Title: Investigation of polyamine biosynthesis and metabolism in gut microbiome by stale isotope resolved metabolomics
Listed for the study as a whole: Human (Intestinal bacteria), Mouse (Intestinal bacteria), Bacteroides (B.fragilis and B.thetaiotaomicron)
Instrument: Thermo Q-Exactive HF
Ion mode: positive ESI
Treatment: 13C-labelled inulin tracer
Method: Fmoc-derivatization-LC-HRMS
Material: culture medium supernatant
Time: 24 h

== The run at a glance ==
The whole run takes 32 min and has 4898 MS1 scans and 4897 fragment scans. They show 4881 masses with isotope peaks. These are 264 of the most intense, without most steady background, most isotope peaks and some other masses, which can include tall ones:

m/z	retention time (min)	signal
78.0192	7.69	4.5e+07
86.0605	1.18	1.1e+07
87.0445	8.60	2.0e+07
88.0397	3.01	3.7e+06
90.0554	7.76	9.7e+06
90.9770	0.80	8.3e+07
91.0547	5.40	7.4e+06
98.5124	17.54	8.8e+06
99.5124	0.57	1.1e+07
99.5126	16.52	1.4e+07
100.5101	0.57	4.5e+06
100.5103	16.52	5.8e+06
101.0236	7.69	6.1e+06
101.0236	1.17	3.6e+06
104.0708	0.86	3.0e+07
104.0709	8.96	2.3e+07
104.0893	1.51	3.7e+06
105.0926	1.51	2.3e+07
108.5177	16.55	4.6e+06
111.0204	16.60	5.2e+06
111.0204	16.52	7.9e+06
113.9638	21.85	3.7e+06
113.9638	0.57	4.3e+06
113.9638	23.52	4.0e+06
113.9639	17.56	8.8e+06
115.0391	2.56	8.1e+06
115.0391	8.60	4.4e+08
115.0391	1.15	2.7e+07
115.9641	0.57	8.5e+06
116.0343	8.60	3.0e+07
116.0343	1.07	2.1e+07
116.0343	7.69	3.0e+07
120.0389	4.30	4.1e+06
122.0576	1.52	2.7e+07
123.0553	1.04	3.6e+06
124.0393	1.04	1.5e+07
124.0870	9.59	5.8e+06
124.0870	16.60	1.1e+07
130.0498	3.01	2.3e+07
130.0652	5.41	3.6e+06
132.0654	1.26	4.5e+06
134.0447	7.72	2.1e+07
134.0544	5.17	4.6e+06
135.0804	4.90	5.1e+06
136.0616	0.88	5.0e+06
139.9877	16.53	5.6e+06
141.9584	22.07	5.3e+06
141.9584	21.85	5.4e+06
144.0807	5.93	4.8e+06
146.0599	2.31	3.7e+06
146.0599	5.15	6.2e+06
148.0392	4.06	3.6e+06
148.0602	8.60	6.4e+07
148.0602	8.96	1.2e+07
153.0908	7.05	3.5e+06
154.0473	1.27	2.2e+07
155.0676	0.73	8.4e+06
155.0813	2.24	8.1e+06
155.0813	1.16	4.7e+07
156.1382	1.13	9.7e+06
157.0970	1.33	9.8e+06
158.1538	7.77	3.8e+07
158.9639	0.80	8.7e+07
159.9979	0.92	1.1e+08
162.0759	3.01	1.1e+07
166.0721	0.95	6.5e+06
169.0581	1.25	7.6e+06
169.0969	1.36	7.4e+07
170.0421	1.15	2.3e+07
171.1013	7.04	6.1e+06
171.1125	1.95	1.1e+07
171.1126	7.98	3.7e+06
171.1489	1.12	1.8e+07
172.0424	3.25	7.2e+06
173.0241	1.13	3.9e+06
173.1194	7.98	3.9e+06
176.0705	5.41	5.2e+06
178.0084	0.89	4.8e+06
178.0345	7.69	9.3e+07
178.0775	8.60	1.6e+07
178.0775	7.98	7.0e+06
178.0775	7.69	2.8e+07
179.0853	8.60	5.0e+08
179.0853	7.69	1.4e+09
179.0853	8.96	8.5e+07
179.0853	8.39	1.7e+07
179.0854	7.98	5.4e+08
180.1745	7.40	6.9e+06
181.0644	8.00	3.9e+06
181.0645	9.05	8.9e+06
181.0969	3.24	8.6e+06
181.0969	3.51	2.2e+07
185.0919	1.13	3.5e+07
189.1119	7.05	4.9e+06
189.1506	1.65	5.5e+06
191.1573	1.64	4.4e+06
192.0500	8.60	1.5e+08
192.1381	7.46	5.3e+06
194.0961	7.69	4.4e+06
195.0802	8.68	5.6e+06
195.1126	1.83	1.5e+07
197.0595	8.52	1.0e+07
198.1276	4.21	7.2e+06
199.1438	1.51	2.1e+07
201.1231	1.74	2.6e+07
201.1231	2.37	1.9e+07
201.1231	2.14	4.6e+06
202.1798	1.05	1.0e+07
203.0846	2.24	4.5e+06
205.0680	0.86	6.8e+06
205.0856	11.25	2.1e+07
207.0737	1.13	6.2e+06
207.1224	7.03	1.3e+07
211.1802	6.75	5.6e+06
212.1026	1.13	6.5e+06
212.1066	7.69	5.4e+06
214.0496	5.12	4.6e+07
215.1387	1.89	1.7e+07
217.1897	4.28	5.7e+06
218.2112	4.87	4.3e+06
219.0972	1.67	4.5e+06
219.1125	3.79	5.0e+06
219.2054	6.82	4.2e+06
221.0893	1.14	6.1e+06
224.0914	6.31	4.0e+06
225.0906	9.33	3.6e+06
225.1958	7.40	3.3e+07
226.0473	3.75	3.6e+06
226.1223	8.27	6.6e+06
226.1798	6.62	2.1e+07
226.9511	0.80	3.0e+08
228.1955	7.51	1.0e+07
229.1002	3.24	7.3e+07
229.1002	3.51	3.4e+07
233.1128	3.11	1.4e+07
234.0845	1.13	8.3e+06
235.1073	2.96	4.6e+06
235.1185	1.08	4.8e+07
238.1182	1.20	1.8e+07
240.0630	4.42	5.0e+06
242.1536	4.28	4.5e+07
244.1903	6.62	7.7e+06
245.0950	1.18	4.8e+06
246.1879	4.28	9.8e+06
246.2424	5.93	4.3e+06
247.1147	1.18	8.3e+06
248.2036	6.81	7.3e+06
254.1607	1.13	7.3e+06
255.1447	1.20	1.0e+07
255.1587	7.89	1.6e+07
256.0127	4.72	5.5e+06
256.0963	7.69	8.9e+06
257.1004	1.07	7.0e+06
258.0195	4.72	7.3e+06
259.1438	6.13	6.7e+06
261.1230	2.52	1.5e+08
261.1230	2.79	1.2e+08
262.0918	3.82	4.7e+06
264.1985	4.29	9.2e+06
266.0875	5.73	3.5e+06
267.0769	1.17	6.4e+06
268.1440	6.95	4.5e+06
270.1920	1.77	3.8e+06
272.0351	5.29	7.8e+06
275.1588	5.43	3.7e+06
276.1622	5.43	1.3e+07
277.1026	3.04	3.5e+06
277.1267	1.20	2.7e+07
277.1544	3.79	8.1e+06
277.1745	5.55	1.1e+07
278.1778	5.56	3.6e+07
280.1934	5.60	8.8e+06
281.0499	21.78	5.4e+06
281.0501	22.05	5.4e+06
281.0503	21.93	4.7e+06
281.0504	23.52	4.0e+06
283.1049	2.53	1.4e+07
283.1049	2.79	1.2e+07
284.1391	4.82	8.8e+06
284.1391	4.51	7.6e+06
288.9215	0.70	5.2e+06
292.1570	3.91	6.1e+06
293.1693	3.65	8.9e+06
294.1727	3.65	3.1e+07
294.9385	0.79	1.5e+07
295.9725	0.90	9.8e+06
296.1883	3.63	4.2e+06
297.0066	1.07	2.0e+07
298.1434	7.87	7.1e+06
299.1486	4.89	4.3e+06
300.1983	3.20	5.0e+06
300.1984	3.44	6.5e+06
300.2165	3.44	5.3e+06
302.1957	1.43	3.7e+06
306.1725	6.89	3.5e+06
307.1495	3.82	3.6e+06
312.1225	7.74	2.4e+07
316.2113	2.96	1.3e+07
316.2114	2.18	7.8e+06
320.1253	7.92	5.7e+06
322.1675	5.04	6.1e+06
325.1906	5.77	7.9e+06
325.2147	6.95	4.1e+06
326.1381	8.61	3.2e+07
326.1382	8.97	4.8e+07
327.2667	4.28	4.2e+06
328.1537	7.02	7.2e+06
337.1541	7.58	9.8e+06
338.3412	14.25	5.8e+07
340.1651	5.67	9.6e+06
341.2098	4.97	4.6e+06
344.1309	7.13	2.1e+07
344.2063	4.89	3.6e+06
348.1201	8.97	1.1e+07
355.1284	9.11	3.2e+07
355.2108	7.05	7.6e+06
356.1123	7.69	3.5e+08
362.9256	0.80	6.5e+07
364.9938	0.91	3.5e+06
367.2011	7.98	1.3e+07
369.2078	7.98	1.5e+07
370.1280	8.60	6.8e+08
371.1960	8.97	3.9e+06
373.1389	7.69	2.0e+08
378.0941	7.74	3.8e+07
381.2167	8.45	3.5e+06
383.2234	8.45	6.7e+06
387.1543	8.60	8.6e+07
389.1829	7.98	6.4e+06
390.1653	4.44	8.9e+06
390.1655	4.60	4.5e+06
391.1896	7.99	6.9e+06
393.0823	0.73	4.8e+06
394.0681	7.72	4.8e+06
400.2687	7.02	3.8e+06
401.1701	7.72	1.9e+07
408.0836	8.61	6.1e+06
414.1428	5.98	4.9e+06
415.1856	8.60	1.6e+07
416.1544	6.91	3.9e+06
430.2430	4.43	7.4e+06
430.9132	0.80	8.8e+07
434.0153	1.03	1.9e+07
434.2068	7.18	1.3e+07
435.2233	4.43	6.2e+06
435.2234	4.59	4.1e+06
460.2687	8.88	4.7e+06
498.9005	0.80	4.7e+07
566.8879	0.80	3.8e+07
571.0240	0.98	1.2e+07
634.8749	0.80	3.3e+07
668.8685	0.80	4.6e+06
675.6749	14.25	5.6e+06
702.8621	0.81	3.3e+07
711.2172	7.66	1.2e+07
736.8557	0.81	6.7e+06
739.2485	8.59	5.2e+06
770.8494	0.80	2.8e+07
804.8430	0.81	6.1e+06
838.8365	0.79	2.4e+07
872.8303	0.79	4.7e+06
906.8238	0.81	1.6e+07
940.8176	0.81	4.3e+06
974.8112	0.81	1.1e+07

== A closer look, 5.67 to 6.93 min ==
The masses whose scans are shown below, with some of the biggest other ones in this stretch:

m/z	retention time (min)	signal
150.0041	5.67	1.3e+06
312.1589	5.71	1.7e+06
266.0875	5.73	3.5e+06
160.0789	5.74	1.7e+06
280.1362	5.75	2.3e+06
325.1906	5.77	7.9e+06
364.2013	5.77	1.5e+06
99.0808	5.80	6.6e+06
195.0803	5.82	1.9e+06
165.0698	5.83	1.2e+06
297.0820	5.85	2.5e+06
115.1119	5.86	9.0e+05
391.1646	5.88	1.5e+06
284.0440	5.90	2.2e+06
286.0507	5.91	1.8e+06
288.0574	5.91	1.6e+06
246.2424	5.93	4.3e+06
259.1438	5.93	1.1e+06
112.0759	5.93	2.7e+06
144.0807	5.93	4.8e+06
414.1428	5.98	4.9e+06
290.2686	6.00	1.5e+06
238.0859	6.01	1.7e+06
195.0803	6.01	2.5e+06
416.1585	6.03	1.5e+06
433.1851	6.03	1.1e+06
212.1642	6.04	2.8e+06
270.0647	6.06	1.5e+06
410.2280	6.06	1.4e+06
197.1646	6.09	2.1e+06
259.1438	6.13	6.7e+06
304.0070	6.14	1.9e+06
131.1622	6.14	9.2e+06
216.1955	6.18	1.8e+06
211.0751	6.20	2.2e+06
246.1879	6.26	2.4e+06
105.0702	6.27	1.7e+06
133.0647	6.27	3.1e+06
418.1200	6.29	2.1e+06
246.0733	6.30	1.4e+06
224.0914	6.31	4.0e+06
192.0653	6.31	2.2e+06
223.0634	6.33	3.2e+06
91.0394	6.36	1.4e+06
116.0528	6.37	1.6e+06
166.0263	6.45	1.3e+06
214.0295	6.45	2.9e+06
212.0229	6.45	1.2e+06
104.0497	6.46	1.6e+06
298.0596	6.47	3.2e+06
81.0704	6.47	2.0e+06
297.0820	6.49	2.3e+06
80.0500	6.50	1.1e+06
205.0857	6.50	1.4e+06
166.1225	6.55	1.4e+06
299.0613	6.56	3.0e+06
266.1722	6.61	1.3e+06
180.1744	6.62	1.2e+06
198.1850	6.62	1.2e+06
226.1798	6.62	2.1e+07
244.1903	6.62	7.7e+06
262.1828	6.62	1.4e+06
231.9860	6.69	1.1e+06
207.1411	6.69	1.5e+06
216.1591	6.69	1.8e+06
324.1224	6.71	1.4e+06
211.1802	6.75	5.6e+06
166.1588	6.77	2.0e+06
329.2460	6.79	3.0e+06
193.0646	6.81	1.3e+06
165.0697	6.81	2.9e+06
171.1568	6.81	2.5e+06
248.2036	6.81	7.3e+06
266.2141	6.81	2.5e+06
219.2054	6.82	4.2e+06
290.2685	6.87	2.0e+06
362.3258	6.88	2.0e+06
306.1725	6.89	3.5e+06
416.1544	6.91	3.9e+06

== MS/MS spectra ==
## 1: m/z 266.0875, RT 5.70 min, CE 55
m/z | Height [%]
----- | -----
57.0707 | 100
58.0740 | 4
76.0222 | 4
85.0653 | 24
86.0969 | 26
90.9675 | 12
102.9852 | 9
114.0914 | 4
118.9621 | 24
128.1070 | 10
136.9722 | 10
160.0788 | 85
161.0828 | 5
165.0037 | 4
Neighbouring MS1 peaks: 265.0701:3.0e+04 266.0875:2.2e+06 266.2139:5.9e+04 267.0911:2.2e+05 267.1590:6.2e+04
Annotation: No formula scored well. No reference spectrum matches.

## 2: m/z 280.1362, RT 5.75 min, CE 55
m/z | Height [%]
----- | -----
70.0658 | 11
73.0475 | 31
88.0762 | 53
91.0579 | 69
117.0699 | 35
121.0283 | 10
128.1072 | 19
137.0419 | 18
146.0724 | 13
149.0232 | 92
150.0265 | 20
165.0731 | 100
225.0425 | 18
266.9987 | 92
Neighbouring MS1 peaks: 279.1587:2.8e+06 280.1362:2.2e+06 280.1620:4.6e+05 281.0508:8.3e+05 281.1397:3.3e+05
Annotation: Likely 2-Methyl-4'-(methylthio)-2-morpholinopropiophenone, CSc1ccc(C(=O)C(C)(C)N2CCOCC2)cc1 (C15H21NO2S, [M+H]+).
Chance of each structure for C15H21NO2S [M+H]+: 2-Methyl-4'-(methylthio)-2-morpholinopropiophenone, CSc1ccc(C(=O)C(C)(C)N2CCOCC2)cc1: 0.80; none of these: 0.20
Assigned peaks: 70.0658 = C4H8N+; 88.0762 = C4H10NO+ (*N1CCOCC1); 91.0579 = C4H11S+; 117.0699 = C9H9+; 121.0283 = C7H5O2+; 128.1072 = C7H14NO+ (*C(C)(C)N1CCOCC1); 137.0419 = C8H9S+; 146.0724 = C10H10O+•; 165.0731 = C10H13S+

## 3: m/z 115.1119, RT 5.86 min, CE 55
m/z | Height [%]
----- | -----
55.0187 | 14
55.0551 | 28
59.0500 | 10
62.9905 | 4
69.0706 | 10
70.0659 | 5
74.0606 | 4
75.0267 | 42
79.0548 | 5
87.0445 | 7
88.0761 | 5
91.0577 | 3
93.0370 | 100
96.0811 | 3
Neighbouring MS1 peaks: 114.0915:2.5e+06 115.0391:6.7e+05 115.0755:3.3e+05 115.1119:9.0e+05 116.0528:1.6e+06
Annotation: C7H15O+; most likely C7H14O as [M+H]+. No structure assigned. Some main peaks are unassigned, so the spectrum may be mixed. The spectrum may be mixed.

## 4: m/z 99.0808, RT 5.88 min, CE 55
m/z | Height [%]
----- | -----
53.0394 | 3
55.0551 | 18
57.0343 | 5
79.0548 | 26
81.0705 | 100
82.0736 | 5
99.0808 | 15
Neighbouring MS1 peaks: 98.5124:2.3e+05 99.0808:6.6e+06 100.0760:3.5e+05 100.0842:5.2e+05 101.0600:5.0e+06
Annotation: C6H11O+; most likely C6H10O as [M+H]+. No structure assigned.
Chance of each structure for C6H10O [M+H]+: Cyclohexanone, O=C1CCCCC1: 0.25; 3-methylcyclopentanone, CC1CCC(=O)C1: 0.08; 4-hexen-3-one, CC=CC(=O)CC: 0.07; none of these: 0.60
Assigned peaks: 55.0551 = C4H7+; 57.0343 = C3H5O+; 81.0705 = C6H9+; 99.0808 = precursor

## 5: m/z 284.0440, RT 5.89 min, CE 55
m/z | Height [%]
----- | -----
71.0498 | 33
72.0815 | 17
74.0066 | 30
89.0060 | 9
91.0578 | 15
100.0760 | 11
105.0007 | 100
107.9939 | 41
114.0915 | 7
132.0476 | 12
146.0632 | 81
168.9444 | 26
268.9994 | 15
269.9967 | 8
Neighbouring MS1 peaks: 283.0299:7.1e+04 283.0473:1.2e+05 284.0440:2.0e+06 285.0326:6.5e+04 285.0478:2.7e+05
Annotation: Low-mass fragments fit 114.0915 C6H12NO+, 100.0760 C5H10NO+. No formula scored well. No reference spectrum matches.

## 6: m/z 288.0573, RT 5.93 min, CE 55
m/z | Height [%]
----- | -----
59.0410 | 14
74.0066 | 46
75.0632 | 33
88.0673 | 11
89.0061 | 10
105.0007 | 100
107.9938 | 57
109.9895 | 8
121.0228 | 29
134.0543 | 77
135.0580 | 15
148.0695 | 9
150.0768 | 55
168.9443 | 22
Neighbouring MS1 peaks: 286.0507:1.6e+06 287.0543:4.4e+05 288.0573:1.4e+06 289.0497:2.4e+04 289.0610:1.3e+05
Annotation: Losses from the precursor: C6H12O6 to 107.9938. No formula scored well. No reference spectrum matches.

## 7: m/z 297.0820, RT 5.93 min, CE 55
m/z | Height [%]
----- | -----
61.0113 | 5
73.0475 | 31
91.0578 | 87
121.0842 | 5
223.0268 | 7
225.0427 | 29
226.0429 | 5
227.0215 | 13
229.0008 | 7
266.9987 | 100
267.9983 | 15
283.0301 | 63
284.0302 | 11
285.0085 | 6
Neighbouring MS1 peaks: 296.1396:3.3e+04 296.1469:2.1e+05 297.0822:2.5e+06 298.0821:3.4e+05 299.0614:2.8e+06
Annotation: Likely siloxane background ion.

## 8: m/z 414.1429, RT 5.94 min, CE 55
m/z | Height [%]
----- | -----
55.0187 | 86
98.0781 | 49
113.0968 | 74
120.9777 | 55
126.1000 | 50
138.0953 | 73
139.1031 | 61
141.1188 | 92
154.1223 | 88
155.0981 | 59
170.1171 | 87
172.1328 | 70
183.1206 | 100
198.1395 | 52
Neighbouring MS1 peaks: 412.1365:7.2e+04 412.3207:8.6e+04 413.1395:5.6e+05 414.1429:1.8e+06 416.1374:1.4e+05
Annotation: No formula scored well. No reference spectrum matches.

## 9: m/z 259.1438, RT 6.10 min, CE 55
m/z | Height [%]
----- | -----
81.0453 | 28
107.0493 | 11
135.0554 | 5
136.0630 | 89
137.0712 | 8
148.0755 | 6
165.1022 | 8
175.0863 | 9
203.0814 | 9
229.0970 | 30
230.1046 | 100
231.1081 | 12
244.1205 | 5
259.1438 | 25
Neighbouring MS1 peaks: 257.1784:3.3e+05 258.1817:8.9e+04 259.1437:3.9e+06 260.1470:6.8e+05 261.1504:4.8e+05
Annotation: Tentatively 3-butan-2-yl-6-[(4-hydroxyphenyl)methyl]-1H-pyrazin-2-one, CCC(C)c1ncc(Cc2ccc(O)cc2)[nH]c1=O (C15H18N2O2, [M+H]+).
Chance of each structure for C15H18N2O2 [M+H]+: 3-butan-2-yl-6-[(4-hydroxyphenyl)methyl]-1H-pyrazin-2-one, CCC(C)c1ncc(Cc2ccc(O)cc2)[nH]c1=O: 0.60; none of these: 0.40
Assigned peaks: 81.0453 = C4H5N2+; 107.0493 = C7H7O+; 135.0554 = C7H7N2O+; 136.0630 = C7H8N2O+•; 137.0712 = C7H9N2O+; 148.0755 = C9H10NO+; 165.1022 = C9H13N2O+; 175.0863 = C10H11N2O+; 203.0814 = C11H11N2O2+; 229.0970 = C13H13N2O2+; 230.1046 = C13H14N2O2+•; 259.1438 = precursor

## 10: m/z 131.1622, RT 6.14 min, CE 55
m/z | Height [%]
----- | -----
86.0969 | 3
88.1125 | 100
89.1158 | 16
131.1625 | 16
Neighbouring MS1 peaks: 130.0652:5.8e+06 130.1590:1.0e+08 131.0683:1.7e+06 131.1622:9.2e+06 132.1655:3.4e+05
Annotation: The ion is C8H20N+. Class: Organonitrogen compounds. What was isolated is the M+1 isotope of that ion.

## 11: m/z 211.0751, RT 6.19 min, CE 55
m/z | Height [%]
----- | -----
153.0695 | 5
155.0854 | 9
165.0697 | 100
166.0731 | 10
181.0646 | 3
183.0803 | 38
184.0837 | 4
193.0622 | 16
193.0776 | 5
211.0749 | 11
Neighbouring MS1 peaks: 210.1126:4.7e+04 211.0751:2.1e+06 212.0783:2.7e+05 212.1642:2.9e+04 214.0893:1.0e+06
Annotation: C14H11O2+; most likely C14H10O2 as [M+H]+. No structure assigned.
Assigned peaks: 153.0695 = C12H9+; 155.0854 = C12H11+; 165.0697 = C13H9+; 183.0803 = C13H11O+; 211.0749 = precursor

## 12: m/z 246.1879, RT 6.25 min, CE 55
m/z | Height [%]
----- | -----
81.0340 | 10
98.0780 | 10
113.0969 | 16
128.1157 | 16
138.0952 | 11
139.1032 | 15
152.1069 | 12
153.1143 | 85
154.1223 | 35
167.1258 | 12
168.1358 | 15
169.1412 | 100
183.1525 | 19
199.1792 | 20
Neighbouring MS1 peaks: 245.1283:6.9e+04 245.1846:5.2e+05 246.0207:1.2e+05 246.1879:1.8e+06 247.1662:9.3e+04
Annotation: No formula scored well. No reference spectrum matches.

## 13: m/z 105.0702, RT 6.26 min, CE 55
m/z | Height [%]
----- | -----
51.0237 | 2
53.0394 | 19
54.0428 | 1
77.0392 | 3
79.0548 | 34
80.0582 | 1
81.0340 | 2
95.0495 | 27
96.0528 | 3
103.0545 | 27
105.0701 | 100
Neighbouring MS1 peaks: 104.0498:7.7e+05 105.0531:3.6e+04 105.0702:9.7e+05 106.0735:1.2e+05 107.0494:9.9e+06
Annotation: The ion is C8H9+.

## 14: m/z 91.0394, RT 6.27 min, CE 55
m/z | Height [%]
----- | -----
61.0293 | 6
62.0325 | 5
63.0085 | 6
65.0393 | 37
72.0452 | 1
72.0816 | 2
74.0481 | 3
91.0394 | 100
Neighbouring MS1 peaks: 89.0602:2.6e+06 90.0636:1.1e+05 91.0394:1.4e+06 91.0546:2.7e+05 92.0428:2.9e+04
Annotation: Losses from the precursor: C2H4 to 63.0085, CH2O to 61.0293. No formula scored well. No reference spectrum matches.

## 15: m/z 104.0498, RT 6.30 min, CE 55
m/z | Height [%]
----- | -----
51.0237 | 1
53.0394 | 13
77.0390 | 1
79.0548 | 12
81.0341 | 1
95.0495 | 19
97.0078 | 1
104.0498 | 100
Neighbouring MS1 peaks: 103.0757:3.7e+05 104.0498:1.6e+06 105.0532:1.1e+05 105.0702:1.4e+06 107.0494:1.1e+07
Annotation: The ion is C7H6N+.

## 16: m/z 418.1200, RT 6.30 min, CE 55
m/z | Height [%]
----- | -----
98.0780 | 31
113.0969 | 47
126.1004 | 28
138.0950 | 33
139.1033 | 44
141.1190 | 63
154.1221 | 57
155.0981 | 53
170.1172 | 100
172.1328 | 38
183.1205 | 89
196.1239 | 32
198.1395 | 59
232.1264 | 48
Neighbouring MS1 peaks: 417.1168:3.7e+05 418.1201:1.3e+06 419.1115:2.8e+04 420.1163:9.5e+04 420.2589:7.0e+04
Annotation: No formula scored well. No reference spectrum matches.

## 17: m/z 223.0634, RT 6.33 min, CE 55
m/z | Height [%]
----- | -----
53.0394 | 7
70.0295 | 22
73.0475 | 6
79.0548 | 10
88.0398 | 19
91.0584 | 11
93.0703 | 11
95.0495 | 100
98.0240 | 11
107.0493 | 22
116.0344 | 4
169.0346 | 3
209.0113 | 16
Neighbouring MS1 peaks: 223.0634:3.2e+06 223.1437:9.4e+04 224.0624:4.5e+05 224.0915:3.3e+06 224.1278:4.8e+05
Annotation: Low-mass fragments fit 107.0493 C7H7O+, 95.0495 C6H7O+, 93.0703 C7H9+, 79.0548 C6H7+. No formula scored well. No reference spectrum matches.

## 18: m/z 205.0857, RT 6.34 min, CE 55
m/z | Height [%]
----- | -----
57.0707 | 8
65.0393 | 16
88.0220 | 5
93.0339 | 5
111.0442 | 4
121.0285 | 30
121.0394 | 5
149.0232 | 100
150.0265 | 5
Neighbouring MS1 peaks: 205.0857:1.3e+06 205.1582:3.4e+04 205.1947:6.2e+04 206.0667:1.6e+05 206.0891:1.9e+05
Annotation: [M+H-H2O]+ of C12H14O4; probably Monobutyl phthalate, CCCCOC(=O)c1ccccc1C(=O)O or a near isomer.
Chance of each structure for C12H14O4 [M+H-H2O]+: Monobutyl phthalate, CCCCOC(=O)c1ccccc1C(=O)O: 0.35; none of these: 0.65
Assigned peaks: 57.0707 = C4H9+; 65.0393 = C5H5+; 93.0339 = C6H5O+; 121.0285 = C7H5O2+; 149.0232 = C8H5O3+

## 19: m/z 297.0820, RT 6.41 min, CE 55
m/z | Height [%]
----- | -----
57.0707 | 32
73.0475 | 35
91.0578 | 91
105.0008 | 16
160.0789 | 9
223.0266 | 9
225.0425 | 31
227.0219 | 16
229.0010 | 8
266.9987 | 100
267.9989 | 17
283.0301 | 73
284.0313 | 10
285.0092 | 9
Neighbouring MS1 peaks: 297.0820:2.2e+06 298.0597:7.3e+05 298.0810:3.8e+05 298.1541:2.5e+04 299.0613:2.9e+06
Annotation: Likely siloxane background ion.

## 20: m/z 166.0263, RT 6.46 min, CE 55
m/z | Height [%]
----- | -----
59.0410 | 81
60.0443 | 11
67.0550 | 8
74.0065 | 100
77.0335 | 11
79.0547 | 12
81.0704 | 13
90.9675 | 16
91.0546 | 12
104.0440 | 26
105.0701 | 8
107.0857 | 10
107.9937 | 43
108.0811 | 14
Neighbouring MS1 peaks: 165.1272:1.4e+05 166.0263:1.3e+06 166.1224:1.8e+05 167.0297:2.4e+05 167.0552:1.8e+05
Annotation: No formula scored well. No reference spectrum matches.

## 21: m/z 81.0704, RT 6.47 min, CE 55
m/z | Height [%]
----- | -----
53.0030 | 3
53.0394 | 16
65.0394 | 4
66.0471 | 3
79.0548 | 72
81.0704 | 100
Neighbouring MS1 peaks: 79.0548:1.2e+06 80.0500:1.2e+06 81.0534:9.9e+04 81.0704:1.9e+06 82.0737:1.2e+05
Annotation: Losses from the precursor: C2H4 to 53.0394. Low-mass fragments fit 79.0548 C6H7+. No formula scored well. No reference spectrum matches.

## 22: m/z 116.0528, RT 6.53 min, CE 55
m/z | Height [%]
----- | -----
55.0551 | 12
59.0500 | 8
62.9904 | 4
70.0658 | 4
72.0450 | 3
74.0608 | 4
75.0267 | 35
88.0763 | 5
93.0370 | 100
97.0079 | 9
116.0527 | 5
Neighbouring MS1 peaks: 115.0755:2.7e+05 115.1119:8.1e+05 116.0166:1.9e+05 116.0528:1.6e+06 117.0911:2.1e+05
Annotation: Best ion formula, uncertain: C5H10NS+. Some main peaks are unassigned, so the spectrum may be mixed.

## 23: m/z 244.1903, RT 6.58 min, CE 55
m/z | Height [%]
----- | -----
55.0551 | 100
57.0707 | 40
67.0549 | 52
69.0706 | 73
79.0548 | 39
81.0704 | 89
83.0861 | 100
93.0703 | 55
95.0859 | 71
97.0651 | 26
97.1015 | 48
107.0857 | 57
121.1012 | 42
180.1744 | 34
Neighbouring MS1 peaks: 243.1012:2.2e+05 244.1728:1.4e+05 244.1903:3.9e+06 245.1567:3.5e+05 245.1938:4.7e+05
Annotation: C13H26NO3+; most likely C13H25NO3 as [M+H]+. No structure assigned.
Assigned peaks: 55.0551 = C4H7+; 57.0707 = C4H9+; 67.0549 = C5H7+; 69.0706 = C5H9+; 79.0548 = C6H7+; 81.0704 = C6H9+; 83.0861 = C6H11+; 93.0703 = C7H9+; 95.0859 = C7H11+; 97.0651 = C6H9O+; 97.1015 = C7H13+; 107.0857 = C8H11+; 121.1012 = C9H13+; 180.1744 = C12H22N+

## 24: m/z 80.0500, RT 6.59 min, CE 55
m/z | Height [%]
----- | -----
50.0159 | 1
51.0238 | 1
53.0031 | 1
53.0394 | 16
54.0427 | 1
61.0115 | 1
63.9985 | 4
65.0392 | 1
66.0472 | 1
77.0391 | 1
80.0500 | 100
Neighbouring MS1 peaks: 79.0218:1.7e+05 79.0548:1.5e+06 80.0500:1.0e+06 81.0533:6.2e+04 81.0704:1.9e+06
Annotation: Losses from the precursor: HCN to 53.0394. No formula scored well. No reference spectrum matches.

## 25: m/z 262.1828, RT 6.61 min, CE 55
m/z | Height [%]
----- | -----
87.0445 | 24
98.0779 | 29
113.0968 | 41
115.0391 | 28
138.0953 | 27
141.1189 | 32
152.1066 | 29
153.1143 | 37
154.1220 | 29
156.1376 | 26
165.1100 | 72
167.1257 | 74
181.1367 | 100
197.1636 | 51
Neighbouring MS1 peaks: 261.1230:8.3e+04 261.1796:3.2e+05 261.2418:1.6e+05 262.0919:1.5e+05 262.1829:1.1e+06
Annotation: Low-mass fragments fit 87.0445 C4H7O2+. No formula scored well. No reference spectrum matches.

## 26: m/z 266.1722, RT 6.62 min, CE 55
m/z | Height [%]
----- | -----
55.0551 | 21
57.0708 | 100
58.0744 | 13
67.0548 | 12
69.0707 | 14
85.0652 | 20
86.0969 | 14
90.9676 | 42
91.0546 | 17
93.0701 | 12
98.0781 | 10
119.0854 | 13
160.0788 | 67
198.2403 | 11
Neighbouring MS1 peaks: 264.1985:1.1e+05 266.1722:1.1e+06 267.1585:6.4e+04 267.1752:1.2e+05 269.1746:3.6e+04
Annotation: Elutes with scan 23, and the two masses fit one molecule, C13H25NO3, as [M+H]+ there and [M+Na]+ here. That would make the ion C13H25NNaO3+.
Assigned peaks: 55.0551 = C4H7+; 57.0708 = C4H9+; 67.0548 = C5H7+; 69.0707 = C5H9+; 85.0652 = C5H9O+; 86.0969 = C5H12N+; 91.0546 = C7H7+; 93.0701 = C7H9+; 119.0854 = C9H11+

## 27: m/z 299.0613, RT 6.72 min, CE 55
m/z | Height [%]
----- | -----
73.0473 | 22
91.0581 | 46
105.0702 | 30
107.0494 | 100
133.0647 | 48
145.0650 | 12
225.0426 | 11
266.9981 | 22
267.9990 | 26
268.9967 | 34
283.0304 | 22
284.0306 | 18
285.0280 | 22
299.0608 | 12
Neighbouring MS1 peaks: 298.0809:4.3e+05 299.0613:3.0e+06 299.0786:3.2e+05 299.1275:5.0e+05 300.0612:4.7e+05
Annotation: Candidate ion formulas, none certain: C13H16ClN2O2S+ 0.52; C10H19O6S2+ 0.10. Top candidate: [M+H]+ of C13H15ClN2O2S. If C13H16ClN2O2S+: fragments: 283.0304 C12H12ClN2O2S+, 225.0426 C10H10ClN2O2+, 145.0650 C10H9O+, 133.0647 C9H9O+, 107.0494 C7H7O+, 105.0702 C8H9+, 91.0581 C4H11S+. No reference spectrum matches.

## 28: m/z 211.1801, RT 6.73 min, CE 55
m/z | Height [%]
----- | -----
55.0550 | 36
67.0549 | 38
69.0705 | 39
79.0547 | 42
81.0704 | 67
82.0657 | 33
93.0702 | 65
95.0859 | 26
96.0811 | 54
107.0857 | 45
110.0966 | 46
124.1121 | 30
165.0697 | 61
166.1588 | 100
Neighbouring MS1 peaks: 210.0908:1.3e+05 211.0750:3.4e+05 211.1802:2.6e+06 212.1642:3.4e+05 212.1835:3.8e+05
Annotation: Best ion formula, uncertain: C12H23N2O+. The call may need more than this one scan.
Assigned peaks: 55.0550 = C4H7+; 67.0549 = C5H7+; 69.0705 = C5H9+; 79.0547 = C6H7+; 81.0704 = C6H9+; 82.0657 = C5H8N+; 93.0702 = C7H9+; 95.0859 = C7H11+; 96.0811 = C6H10N+; 107.0857 = C8H11+; 110.0966 = C7H12N+; 124.1121 = C8H14N+; 166.1588 = C11H20N+

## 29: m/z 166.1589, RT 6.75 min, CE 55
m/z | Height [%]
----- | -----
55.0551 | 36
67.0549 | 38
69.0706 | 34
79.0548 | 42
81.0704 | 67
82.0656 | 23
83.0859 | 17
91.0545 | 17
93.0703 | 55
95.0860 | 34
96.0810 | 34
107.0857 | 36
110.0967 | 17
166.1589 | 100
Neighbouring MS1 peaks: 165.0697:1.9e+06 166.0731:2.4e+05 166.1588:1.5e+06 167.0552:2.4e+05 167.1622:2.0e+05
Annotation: Comes out with scan 28, whose fragments include this mass, so it may be a piece broken off in the ion source. Going by this scan only: Best ion formula, uncertain: C11H20N+. The call may need more than this one scan.
Assigned peaks: 55.0551 = C4H7+; 67.0549 = C5H7+; 69.0706 = C5H9+; 79.0548 = C6H7+; 81.0704 = C6H9+; 82.0656 = C5H8N+; 83.0859 = C6H11+; 91.0545 = C7H7+; 93.0703 = C7H9+; 95.0860 = C7H11+; 96.0810 = C6H10N+; 107.0857 = C8H11+; 110.0967 = C7H12N+; 166.1589 = precursor

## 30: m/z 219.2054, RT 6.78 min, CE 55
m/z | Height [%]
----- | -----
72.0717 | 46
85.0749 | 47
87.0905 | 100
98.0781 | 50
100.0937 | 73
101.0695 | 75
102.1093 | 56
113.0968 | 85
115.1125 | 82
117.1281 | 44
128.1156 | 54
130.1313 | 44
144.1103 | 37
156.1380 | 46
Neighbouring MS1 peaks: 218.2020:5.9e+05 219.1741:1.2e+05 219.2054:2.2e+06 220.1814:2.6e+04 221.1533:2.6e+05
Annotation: No formula scored well. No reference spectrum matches.

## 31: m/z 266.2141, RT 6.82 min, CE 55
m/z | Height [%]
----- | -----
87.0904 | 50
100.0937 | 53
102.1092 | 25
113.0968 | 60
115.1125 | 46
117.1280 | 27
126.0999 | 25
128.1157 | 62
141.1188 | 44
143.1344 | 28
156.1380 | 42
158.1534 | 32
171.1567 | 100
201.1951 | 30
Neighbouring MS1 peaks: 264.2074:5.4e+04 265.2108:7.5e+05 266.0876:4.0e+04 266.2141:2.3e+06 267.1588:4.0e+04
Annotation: Low-mass fragments fit 117.1280 C7H17O+. No formula scored well. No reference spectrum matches.

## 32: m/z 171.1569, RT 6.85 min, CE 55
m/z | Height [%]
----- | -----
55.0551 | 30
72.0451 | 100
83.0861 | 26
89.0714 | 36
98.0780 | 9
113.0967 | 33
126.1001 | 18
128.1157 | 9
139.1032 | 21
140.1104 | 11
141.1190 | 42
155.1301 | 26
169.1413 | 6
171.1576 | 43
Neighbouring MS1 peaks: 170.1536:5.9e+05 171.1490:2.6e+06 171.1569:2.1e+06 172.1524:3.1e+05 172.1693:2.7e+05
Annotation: No formula scored well. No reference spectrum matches. The spectrum may be mixed.

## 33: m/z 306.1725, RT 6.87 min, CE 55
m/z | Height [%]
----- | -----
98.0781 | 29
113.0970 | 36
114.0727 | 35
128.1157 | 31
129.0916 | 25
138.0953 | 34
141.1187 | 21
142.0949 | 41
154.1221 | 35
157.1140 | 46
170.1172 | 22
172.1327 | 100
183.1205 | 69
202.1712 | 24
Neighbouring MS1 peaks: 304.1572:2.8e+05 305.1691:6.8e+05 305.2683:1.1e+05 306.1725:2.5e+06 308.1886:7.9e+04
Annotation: Low-mass fragments fit 129.0916 C7H13O2+. No formula scored well. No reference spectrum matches.

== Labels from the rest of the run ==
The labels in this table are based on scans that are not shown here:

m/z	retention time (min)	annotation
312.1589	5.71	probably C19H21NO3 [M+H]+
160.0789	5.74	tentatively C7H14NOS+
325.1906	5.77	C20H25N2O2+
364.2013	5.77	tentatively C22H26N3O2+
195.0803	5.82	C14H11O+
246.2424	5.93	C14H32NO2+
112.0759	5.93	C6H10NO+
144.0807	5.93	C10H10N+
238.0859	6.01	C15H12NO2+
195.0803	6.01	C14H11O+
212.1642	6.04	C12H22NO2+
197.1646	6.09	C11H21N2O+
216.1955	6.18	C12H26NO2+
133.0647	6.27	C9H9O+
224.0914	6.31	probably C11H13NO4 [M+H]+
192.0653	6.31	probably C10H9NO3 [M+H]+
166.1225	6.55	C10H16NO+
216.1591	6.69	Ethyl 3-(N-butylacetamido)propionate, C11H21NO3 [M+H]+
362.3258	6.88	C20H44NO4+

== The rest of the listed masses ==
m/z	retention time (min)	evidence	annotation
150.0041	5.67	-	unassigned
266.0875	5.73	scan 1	unassigned
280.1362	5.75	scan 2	likely 2-Methyl-4'-(methylthio)-2-morpholinopropiophenone, C15H21NO2S [M+H]+, usually a lab contaminant
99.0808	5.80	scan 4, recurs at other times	probably C6H10O [M+H]+ (perhaps background, or a peak's tail)
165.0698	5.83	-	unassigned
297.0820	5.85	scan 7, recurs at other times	probably a siloxane background ion (perhaps background, or a peak's tail)
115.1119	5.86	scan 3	probably C7H14O [M+H]+ (the spectrum may be mixed)
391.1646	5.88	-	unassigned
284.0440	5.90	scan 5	unassigned
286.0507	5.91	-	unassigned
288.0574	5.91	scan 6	unassigned
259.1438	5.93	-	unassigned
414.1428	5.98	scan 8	unassigned
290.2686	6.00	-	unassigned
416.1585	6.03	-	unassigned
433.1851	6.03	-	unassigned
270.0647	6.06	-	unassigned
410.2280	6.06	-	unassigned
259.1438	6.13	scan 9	tentatively 3-butan-2-yl-6-[(4-hydroxyphenyl)methyl]-1H-pyrazin-2-one, C15H18N2O2 [M+H]+
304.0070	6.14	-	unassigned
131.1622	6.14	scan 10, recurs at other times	perhaps an isotope peak of C8H20N+ (perhaps background, or a peak's tail)
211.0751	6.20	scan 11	probably C14H10O2 [M+H]+
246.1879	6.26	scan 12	unassigned
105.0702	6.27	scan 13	probably C8H9+
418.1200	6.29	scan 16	unassigned
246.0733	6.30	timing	probably [M+Na]+ of the molecule that gives 224.0914 (C11H13NO4)
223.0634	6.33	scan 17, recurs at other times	unassigned (perhaps background, or a peak's tail)
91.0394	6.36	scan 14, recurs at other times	unassigned (perhaps background, or a peak's tail)
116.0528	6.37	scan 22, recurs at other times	tentatively C5H10NS+ (the spectrum may be mixed) (perhaps background, or a peak's tail)
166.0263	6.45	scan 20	unassigned
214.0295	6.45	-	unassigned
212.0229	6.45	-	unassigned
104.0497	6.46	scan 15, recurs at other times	probably C7H6N+ (perhaps background, or a peak's tail)
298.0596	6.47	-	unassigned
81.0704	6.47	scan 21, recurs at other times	unassigned (perhaps background, or a peak's tail)
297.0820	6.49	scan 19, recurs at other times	probably a siloxane background ion (perhaps background, or a peak's tail)
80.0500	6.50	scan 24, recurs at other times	unassigned (perhaps background, or a peak's tail)
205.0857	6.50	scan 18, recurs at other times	likely Monobutyl phthalate or an isomer, C12H14O4 [M+H-H2O]+, usually a lab contaminant (perhaps background, or a peak's tail)
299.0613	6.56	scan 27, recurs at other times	unassigned (perhaps background, or a peak's tail)
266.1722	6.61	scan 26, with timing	probably [M+Na]+ of the molecule that gives 244.1903 (C13H25NO3)
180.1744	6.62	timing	probably an in-source fragment of the molecule that gives 244.1903 (C13H25NO3)
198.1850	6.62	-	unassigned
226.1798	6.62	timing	probably [M+H-H2O]+ of the molecule that gives 244.1903 (C13H25NO3)
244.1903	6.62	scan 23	probably C13H25NO3 [M+H]+
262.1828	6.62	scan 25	unassigned
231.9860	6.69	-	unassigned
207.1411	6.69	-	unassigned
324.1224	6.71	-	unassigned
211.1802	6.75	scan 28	tentatively C12H23N2O+
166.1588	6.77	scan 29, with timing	C11H20N+, probably an in-source fragment of the molecule that gives 211.1802 (tentatively C12H23N2O+)
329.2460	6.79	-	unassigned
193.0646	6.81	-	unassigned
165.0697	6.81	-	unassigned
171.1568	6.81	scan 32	unassigned
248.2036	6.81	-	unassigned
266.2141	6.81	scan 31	unassigned
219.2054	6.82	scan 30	unassigned
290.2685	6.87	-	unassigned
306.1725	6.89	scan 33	unassigned
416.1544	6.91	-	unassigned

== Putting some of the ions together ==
- At 6.31 min, 2 masses probably come from one molecule, C11H13NO4: 224.0914 [M+H]+ and 246.0733 [M+Na]+.
- At 6.62 min, 4 masses probably come from one molecule, C13H25NO3: 244.1903 [M+H]+, 266.1722 [M+Na]+, 226.1798 [M+H-H2O]+ and 180.1744 fragment.